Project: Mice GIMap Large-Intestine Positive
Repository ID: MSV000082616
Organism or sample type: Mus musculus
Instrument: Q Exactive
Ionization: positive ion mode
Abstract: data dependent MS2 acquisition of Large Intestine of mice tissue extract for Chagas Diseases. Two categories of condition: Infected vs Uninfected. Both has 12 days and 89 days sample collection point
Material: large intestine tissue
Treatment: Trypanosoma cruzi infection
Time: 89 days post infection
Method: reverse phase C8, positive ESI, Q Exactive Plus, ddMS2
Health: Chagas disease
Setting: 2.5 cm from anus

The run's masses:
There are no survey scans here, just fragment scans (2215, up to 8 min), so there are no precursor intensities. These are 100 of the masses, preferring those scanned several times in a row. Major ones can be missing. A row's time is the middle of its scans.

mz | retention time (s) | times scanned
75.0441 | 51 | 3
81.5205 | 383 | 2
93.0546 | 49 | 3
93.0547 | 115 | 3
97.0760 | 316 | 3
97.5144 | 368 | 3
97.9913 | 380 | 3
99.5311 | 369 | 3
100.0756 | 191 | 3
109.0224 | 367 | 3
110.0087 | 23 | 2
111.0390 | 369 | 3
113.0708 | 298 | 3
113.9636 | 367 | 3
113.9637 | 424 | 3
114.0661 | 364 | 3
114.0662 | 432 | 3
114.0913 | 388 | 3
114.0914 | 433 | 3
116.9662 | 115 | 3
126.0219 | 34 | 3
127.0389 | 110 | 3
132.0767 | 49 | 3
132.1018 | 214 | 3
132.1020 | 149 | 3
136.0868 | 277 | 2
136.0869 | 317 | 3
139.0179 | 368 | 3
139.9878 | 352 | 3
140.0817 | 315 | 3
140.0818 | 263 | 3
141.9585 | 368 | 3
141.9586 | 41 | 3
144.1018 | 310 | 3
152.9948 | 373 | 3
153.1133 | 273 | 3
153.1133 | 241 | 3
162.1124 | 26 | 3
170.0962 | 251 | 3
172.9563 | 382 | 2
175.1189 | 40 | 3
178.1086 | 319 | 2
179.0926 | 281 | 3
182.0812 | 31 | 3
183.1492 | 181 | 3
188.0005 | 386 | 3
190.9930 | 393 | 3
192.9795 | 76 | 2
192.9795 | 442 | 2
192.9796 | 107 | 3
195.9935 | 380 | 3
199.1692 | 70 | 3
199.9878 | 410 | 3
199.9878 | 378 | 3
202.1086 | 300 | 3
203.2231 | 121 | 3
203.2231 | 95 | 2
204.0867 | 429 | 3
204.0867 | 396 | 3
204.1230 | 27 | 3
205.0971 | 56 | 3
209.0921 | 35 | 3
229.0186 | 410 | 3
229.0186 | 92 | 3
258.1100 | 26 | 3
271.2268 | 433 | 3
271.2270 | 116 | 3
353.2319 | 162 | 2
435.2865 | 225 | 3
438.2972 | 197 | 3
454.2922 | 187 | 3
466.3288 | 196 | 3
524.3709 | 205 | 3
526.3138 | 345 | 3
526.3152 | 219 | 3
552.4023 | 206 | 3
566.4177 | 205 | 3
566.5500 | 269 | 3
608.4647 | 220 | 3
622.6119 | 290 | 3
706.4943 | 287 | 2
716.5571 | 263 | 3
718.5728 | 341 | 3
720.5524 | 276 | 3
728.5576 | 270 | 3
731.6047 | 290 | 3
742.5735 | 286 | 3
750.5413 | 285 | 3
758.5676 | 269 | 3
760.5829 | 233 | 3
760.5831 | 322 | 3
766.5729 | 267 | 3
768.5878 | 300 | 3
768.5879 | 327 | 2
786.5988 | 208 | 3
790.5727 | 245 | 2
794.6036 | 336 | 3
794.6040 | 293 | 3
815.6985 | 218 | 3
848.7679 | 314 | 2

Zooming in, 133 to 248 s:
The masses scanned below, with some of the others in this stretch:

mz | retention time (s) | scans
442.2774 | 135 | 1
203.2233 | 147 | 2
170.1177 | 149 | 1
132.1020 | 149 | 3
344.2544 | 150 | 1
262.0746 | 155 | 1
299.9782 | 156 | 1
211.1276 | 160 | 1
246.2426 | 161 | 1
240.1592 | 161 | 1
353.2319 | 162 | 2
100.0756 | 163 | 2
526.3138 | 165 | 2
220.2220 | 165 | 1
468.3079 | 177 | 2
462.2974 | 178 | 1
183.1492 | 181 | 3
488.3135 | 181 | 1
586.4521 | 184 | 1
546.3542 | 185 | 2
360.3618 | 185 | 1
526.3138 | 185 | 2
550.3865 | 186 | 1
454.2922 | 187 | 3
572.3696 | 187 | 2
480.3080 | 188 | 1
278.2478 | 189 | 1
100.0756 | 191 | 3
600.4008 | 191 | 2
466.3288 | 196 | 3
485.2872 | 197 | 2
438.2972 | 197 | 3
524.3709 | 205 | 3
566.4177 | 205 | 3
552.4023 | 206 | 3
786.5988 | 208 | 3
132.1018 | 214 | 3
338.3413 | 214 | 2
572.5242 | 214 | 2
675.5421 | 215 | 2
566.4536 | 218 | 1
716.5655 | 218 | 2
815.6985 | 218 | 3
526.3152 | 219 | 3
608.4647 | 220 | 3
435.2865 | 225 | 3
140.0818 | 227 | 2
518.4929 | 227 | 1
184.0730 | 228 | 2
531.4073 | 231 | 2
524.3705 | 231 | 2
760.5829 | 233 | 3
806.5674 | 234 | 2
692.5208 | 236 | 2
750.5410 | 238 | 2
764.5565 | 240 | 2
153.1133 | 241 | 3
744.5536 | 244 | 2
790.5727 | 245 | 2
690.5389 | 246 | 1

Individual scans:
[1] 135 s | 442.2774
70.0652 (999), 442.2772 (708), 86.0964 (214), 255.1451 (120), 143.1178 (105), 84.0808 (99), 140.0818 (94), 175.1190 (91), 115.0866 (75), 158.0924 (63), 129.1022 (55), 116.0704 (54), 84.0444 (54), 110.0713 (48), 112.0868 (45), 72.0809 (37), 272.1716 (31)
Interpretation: Ion C19H36N7O5+, likely [M+H]+ of C19H35N7O5; structure open. Class: Polypeptides.
Assigned peaks: 442.2772 precursor | 255.1451 C11H19N4O3+ | 175.1190 C6H15N4O2+ | 158.0924 C6H12N3O2+ | 143.1178 C7H15N2O+ | 140.0818 C6H10N3O+ | 129.1022 C6H13N2O+ | 116.0704 C5H10NO2+ | 115.0866 C5H11N2O+ | 112.0868 C5H10N3+ | 110.0713 C5H8N3+ | 86.0964 C5H12N+ | 84.0808 C5H10N+ | 84.0444 C4H6NO+ | 70.0652 C4H8N+

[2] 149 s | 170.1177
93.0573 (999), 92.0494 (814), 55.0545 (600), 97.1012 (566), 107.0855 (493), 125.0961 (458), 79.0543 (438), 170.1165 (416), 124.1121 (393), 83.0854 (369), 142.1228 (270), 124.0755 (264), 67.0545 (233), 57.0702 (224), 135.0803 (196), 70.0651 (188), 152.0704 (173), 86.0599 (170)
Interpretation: Composition C9H16NO2+; not identified further.
Assigned peaks: 170.1165 precursor | 142.1228 C8H16NO+ (CO lost) | 135.0803 C9H11O+ (H2O + NH3 lost) | 125.0961 C8H13O+ (CH3NO lost) | 124.1121 C8H14N+ (CH2O2 lost) | 124.0755 C7H10NO+ (C2H6O lost) | 107.0855 C8H11+ (CH5NO2 lost) | 97.1012 C7H13+ (C2H3NO2 lost) | 93.0573 C6H7N+• | 92.0494 C6H6N+ | 86.0599 C4H8NO+ (C5H8O lost) | 83.0854 C6H11+ (C3H5NO2 lost) | 79.0543 C6H7+ (C3H9NO2 lost) | 70.0651 C4H8N+ | 67.0545 C5H7+ | 57.0702 C4H9+ | 55.0545 C4H7+

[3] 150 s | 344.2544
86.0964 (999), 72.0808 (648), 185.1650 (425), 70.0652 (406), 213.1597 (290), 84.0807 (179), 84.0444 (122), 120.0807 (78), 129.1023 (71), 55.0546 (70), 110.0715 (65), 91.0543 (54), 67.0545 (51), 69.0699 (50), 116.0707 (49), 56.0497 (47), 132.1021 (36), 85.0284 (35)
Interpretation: Ion C17H34N3O4+, likely [M+H]+ of C17H33N3O4; structure open.
Assigned peaks: 213.1597 C11H21N2O2+ | 185.1650 C10H21N2O+ | 129.1023 C6H13N2O+ | 120.0807 C8H10N+ | 116.0707 C5H10NO2+ | 110.0715 C5H8N3+ | 91.0543 C7H7+ | 86.0964 C5H12N+ | 84.0807 C5H10N+ | 84.0444 C4H6NO+ | 72.0808 C4H10N+ | 70.0652 C4H8N+ | 69.0699 C5H9+ | 67.0545 C5H7+ | 56.0497 C3H6N+ | 55.0546 C4H7+

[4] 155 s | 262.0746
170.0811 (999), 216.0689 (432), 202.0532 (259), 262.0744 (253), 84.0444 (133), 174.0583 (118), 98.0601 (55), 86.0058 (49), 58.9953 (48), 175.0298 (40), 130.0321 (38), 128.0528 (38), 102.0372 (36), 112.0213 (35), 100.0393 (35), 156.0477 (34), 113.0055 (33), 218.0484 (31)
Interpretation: Composition C10H16NO5S+; not identified further. Class: Carboxylic acids and derivatives.
Possible structures for C10H17NO6S [M+H-H2O]+ (probability): 0.06 O=C(O)CCCC(NC(CCS)C(=O)O)C(=O)O | 0.04 CSCCC(NC(CCC(=O)O)C(=O)O)C(=O)O | 0.90 not listed
Assigned peaks: 262.0744 precursor | 216.0689 C9H14NO3S+ (CH2O2 lost) | 202.0532 C8H12NO3S+ (C2H4O2 lost) | 174.0583 C7H12NO2S+ (C3H4O3 lost) | 170.0811 C8H12NO3+ (C2H4O2S lost) | 98.0601 C5H8NO+ | 86.0058 C3H4NS+ | 84.0444 C4H6NO+ | 58.9953 C2H3S+

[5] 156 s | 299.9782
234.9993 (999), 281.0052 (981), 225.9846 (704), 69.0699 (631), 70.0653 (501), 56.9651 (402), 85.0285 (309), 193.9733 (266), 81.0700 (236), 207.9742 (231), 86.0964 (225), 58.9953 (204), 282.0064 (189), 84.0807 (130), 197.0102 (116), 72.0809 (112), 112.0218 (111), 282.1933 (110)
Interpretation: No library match. Formula: undetermined. Low-mass fragments fit 86.0964 C5H12N+, 85.0285 C4H5O2+, 84.0807 C5H10N+, 81.0700 C6H9+, 72.0809 C4H10N+, 70.0653 C4H8N+, 69.0699 C5H9+. Commonly read as 86.0964 (leucine or isoleucine immonium), 70.0653 (proline immonium), though other structures fit.

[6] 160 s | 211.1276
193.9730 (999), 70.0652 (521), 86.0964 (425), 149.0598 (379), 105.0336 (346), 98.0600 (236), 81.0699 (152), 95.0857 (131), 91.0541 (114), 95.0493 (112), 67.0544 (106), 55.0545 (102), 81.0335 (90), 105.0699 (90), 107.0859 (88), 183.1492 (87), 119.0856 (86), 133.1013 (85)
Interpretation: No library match. Formula: undetermined. Low-mass fragments fit 133.1013 C10H13+, 119.0856 C9H11+, 107.0859 C8H11+, 105.0699 C8H9+, 95.0857 C7H11+, 91.0541 C7H7+, 86.0964 C5H12N+, 81.0699 C6H9+, 70.0652 C4H8N+, 67.0544 C5H7+, 55.0545 C4H7+. Commonly read as 86.0964 (leucine or isoleucine immonium), 70.0652 (proline immonium), though other structures fit.

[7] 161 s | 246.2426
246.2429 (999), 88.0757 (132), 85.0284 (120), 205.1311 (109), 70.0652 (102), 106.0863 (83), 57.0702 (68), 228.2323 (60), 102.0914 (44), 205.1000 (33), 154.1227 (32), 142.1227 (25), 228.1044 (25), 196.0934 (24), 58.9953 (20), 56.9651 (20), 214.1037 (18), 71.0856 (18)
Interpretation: Composition C14H32NO2+; not identified further.
Assigned peaks: 246.2429 precursor | 228.2323 C14H30NO+ (H2O lost) | 71.0856 C5H11+ | 57.0702 C4H9+

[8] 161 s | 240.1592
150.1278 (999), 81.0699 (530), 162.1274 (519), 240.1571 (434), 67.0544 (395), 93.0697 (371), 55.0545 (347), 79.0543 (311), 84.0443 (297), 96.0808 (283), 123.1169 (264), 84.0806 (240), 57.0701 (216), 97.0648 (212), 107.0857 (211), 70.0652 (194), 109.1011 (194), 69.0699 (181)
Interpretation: Ion formula probably C13H22NO3+.
Assigned peaks: 240.1571 precursor | 162.1274 C11H16N+ (C2H6O3 lost) | 150.1278 C10H16N+ (C3H6O3 lost) | 123.1169 C9H15+ | 109.1011 C8H13+ | 107.0857 C8H11+ | 97.0648 C6H9O+ | 96.0808 C6H10N+ | 93.0697 C7H9+ | 84.0806 C5H10N+ | 84.0443 C4H6NO+ | 81.0699 C6H9+ | 79.0543 C6H7+ | 70.0652 C4H8N+ | 69.0699 C5H9+ | 67.0544 C5H7+ | 57.0701 C4H9+ | 55.0545 C4H7+

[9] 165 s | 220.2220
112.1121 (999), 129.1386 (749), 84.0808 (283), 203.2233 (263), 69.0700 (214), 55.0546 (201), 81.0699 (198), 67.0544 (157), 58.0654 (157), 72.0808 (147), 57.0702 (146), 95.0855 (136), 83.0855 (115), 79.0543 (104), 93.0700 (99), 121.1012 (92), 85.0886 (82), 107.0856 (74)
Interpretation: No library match. Formula: undetermined.

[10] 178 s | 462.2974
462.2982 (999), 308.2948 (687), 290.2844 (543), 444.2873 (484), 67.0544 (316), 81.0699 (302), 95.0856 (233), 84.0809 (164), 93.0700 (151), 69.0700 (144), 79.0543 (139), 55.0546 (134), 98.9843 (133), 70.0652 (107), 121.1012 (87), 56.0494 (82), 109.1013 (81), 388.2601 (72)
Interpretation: Composition C23H45NO6P+; not identified further. Class: Glycerophospholipids.
Assigned peaks: 462.2982 precursor | 444.2873 C23H43NO5P+ (H2O lost) | 388.2601 C20H39NO4P+ (C3H6O2 lost) | 308.2948 C20H38NO+ | 290.2844 C20H36N+ | 121.1012 C9H13+ | 109.1013 C8H13+ | 98.9843 H4O4P+ | 95.0856 C7H11+ | 93.0700 C7H9+ | 84.0809 C5H10N+ | 81.0699 C6H9+ | 79.0543 C6H7+ | 70.0652 C4H8N+ | 69.0700 C5H9+ | 67.0544 C5H7+ | 56.0494 C3H6N+ | 55.0546 C4H7+

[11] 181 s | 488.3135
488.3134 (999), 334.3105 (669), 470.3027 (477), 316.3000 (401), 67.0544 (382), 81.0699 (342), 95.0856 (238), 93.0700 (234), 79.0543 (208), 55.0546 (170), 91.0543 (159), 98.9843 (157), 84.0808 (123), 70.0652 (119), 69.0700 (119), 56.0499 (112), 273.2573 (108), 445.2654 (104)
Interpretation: Ion C25H47NO6P+, likely [M+H]+ of C25H46NO6P; structure open.
Possible structures for C25H46NO6P [M+H]+ (probability): 0.14 CCCCCC=CCC=CCC=CCC=CCCCCNCCOP(=O)(O)OCC(O)CO (in silico) | 0.06 CCCCCC=CCC=CCCCCCCCCC#COCC(O)COP(=O)(O)OCCN | 0.80 not listed
Assigned peaks: 488.3134 precursor | 470.3027 C25H45NO5P+ (H2O lost) | 334.3105 C22H40NO+ | 316.3000 C22H38N+ | 273.2573 C20H33+ | 98.9843 H4O4P+ | 95.0856 C7H11+ | 93.0700 C7H9+ | 91.0543 C7H7+ | 84.0808 C5H10N+ | 81.0699 C6H9+ | 79.0543 C6H7+ | 70.0652 C4H8N+ | 69.0700 C5H9+ | 67.0544 C5H7+ | 56.0499 C3H6N+ | 55.0546 C4H7+

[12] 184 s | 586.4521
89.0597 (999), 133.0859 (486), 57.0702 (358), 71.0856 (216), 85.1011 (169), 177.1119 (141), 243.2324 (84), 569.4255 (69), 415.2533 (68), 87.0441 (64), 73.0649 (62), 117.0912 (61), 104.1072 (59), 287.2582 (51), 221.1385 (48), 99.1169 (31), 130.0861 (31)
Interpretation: Composition C29H64NO10+; not identified further. Class: Organooxygen compounds.
Assigned peaks: 569.4255 C29H61O10+ (NH3 lost) | 415.2533 C18H39O10+ | 287.2582 C17H35O3+ | 243.2324 C15H31O2+ | 221.1385 C10H21O5+ | 177.1119 C8H17O4+ | 133.0859 C6H13O3+ | 117.0912 C6H13O2+ | 89.0597 C4H9O2+ | 87.0441 C4H7O2+ | 85.1011 C6H13+ | 73.0649 C4H9O+ | 71.0856 C5H11+ | 57.0702 C4H9+

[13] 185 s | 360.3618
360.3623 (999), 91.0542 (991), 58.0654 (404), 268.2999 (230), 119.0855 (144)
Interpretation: Ion C25H46N+, likely [M]+ of C25H46N; structure open. Class: Benzene and substituted derivatives.
Possible structures for C25H46N [M]+ (probability): 0.49 (4-ethylphenyl)methyl-dimethyl-tetradecylazanium, CCCCCCCCCCCCCC[N+](C)(C)Cc1ccc(CC)cc1 | 0.13 Cetalkonium, CCCCCCCCCCCCCCCC[N+](C)(C)Cc1ccccc1 | 0.38 not listed
Assigned peaks: 360.3623 precursor | 268.2999 C18H38N+ (C7H8 lost) | 119.0855 C9H11+ | 91.0542 C7H7+ | 58.0654 C3H8N+

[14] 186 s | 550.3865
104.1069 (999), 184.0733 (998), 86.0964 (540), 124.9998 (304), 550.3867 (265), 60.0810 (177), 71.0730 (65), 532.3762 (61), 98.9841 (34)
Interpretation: Level 3: LPC 20:1 | C28H56NO7P | [M+H]+.
Assigned peaks: 550.3867 precursor | 532.3762 C28H55NO6P+ (H2O lost) | 184.0733 C5H15NO4P+ | 124.9998 C2H6O4P+ | 104.1069 C5H14NO+ | 86.0964 C5H12N+ | 60.0810 C3H10N+

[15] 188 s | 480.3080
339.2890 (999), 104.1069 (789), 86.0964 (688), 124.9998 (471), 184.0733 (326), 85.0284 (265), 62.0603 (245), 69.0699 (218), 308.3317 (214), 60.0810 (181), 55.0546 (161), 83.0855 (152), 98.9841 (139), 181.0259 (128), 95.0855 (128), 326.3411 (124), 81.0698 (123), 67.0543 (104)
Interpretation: Composition C23H47NO7P+; not identified further. Class: Glycerophospholipids.
Assigned peaks: 339.2890 C21H39O3+ | 326.3411 C21H44NO+ | 308.3317 C21H42N+ | 184.0733 C5H15NO4P+ | 181.0259 C5H10O5P+ | 124.9998 C2H6O4P+ | 104.1069 C5H14NO+ | 98.9841 H4O4P+ | 95.0855 C7H11+ | 86.0964 C5H12N+ | 85.0284 C4H5O2+ | 83.0855 C6H11+ | 81.0698 C6H9+ | 69.0699 C5H9+ | 67.0543 C5H7+ | 62.0603 C2H8NO+ | 60.0810 C3H10N+ | 55.0546 C4H7+

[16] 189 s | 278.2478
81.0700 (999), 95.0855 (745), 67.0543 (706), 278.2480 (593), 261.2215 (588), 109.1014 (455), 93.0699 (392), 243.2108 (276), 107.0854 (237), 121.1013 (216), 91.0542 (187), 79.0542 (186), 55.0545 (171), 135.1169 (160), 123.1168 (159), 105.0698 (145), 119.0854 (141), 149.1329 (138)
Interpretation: Composition C18H32NO+; not identified further. Class: Fatty Acyls.
Assigned peaks: 278.2480 precursor | 261.2215 C18H29O+ (NH3 lost) | 243.2108 C18H27+ (H2O + NH3 lost) | 149.1329 C11H17+ | 135.1169 C10H15+ | 123.1168 C9H15+ | 121.1013 C9H13+ | 119.0854 C9H11+ | 109.1014 C8H13+ | 107.0854 C8H11+ | 105.0698 C8H9+ | 95.0855 C7H11+ | 93.0699 C7H9+ | 91.0542 C7H7+ | 81.0700 C6H9+ | 79.0542 C6H7+ | 67.0543 C5H7+ | 55.0545 C4H7+

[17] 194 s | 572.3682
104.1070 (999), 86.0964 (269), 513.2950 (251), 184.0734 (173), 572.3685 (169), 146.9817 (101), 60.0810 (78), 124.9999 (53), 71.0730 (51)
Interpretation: Elutes with scan 14, and together they fit one molecule, C28H56NO7P, as [M+H]+ there and [M+Na]+ here. That would make the ion C28H56NNaO7P+.
Assigned peaks: 572.3685 precursor | 513.2950 C25H47NaO7P+ (C3H9N lost) | 146.9817 C2H5NaO4P+ | 104.1070 C5H14NO+ | 86.0964 C5H12N+ | 60.0810 C3H10N+

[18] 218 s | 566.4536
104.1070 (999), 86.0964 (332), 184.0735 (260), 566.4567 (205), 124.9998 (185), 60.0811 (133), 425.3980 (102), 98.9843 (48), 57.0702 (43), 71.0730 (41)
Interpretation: Ion C30H65NO6P+, likely [M+H]+ of C30H64NO6P; structure open.
Assigned peaks: 566.4567 precursor | 425.3980 C27H53O3+ | 184.0735 C5H15NO4P+ | 124.9998 C2H6O4P+ | 104.1070 C5H14NO+ | 98.9843 H4O4P+ | 86.0964 C5H12N+ | 60.0811 C3H10N+ | 57.0702 C4H9+

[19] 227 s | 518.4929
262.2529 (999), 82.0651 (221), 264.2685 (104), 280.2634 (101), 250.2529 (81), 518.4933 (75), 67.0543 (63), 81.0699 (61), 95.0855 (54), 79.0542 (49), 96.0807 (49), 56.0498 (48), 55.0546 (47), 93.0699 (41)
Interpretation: Composition C34H64NO2+; not identified further.
Assigned peaks: 518.4933 precursor | 280.2634 C18H34NO+ | 264.2685 C18H34N+ | 262.2529 C18H32N+ | 250.2529 C17H32N+ | 96.0807 C6H10N+ | 95.0855 C7H11+ | 93.0699 C7H9+ | 82.0651 C5H8N+ | 81.0699 C6H9+ | 79.0542 C6H7+ | 67.0543 C5H7+ | 56.0498 C3H6N+ | 55.0546 C4H7+

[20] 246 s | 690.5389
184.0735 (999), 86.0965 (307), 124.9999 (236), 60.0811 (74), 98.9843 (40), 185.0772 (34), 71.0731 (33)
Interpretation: [M+H]+ of PC O-30:1, C38H76NO7P.
Assigned peaks: 184.0735 C5H15NO4P+ | 124.9999 C2H6O4P+ | 98.9843 H4O4P+ | 86.0965 C5H12N+ | 60.0811 C3H10N+

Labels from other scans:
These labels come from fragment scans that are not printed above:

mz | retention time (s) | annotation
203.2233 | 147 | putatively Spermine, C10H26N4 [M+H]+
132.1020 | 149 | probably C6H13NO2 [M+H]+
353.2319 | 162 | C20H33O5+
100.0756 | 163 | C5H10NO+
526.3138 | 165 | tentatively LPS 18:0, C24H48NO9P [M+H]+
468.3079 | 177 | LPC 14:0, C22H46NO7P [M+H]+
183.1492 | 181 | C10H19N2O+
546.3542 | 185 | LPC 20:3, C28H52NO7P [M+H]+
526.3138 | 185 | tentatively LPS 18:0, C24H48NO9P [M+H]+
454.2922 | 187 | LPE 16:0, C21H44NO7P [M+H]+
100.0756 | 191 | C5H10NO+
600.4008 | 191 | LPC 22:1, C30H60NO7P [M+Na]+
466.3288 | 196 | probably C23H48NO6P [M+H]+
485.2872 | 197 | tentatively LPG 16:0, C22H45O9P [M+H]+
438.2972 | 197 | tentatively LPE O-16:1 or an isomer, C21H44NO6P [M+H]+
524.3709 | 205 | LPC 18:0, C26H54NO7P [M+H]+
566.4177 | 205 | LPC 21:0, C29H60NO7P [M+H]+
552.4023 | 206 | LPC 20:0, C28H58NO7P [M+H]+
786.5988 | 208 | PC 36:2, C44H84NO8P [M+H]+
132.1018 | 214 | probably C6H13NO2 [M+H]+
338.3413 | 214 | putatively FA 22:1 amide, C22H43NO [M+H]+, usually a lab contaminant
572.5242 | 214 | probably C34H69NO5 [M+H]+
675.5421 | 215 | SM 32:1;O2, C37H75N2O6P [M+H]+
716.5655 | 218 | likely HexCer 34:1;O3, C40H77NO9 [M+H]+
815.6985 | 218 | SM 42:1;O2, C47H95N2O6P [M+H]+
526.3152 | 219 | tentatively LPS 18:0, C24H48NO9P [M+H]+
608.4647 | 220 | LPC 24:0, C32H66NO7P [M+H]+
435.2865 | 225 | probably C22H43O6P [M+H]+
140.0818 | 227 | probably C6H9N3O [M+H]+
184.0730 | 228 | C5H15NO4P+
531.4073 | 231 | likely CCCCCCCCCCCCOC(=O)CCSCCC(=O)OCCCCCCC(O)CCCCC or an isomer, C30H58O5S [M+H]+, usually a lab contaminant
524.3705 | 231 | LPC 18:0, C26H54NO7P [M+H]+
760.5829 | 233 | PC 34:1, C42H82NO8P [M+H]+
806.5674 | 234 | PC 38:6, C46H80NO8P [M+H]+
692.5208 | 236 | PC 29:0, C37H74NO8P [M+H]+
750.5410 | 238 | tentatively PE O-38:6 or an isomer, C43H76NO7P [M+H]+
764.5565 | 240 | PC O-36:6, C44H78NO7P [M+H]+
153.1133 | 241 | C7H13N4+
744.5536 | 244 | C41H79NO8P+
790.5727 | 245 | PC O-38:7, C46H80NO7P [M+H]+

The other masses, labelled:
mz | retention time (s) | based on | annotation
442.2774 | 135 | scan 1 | probably C19H35N7O5 [M+H]+
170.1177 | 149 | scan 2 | C9H16NO2+
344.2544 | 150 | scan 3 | probably C17H33N3O4 [M+H]+
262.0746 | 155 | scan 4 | C10H16NO5S+
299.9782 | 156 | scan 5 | unknown
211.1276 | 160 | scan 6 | unknown
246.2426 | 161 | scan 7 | C14H32NO2+
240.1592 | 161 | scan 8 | tentatively C13H22NO3+
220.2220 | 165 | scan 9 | unknown
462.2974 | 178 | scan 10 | C23H45NO6P+
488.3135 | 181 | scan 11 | probably C25H46NO6P [M+H]+
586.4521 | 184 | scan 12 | C29H64NO10+
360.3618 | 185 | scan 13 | probably C25H46N [M]+
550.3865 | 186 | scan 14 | LPC 20:1, C28H56NO7P [M+H]+
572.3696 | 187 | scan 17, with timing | probably [M+Na]+ of the molecule that gives 550.3865 (LPC 20:1)
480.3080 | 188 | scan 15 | C23H47NO7P+
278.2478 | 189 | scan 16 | C18H32NO+
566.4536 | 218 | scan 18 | probably C30H64NO6P [M+H]+
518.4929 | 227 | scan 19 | C34H64NO2+
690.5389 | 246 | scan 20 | PC O-30:1, C38H76NO7P [M+H]+

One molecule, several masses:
- At 186 s, 2 masses probably come from one molecule, LPC 20:1 (C28H56NO7P): 550.3865 [M+H]+ and 572.3696 [M+Na]+.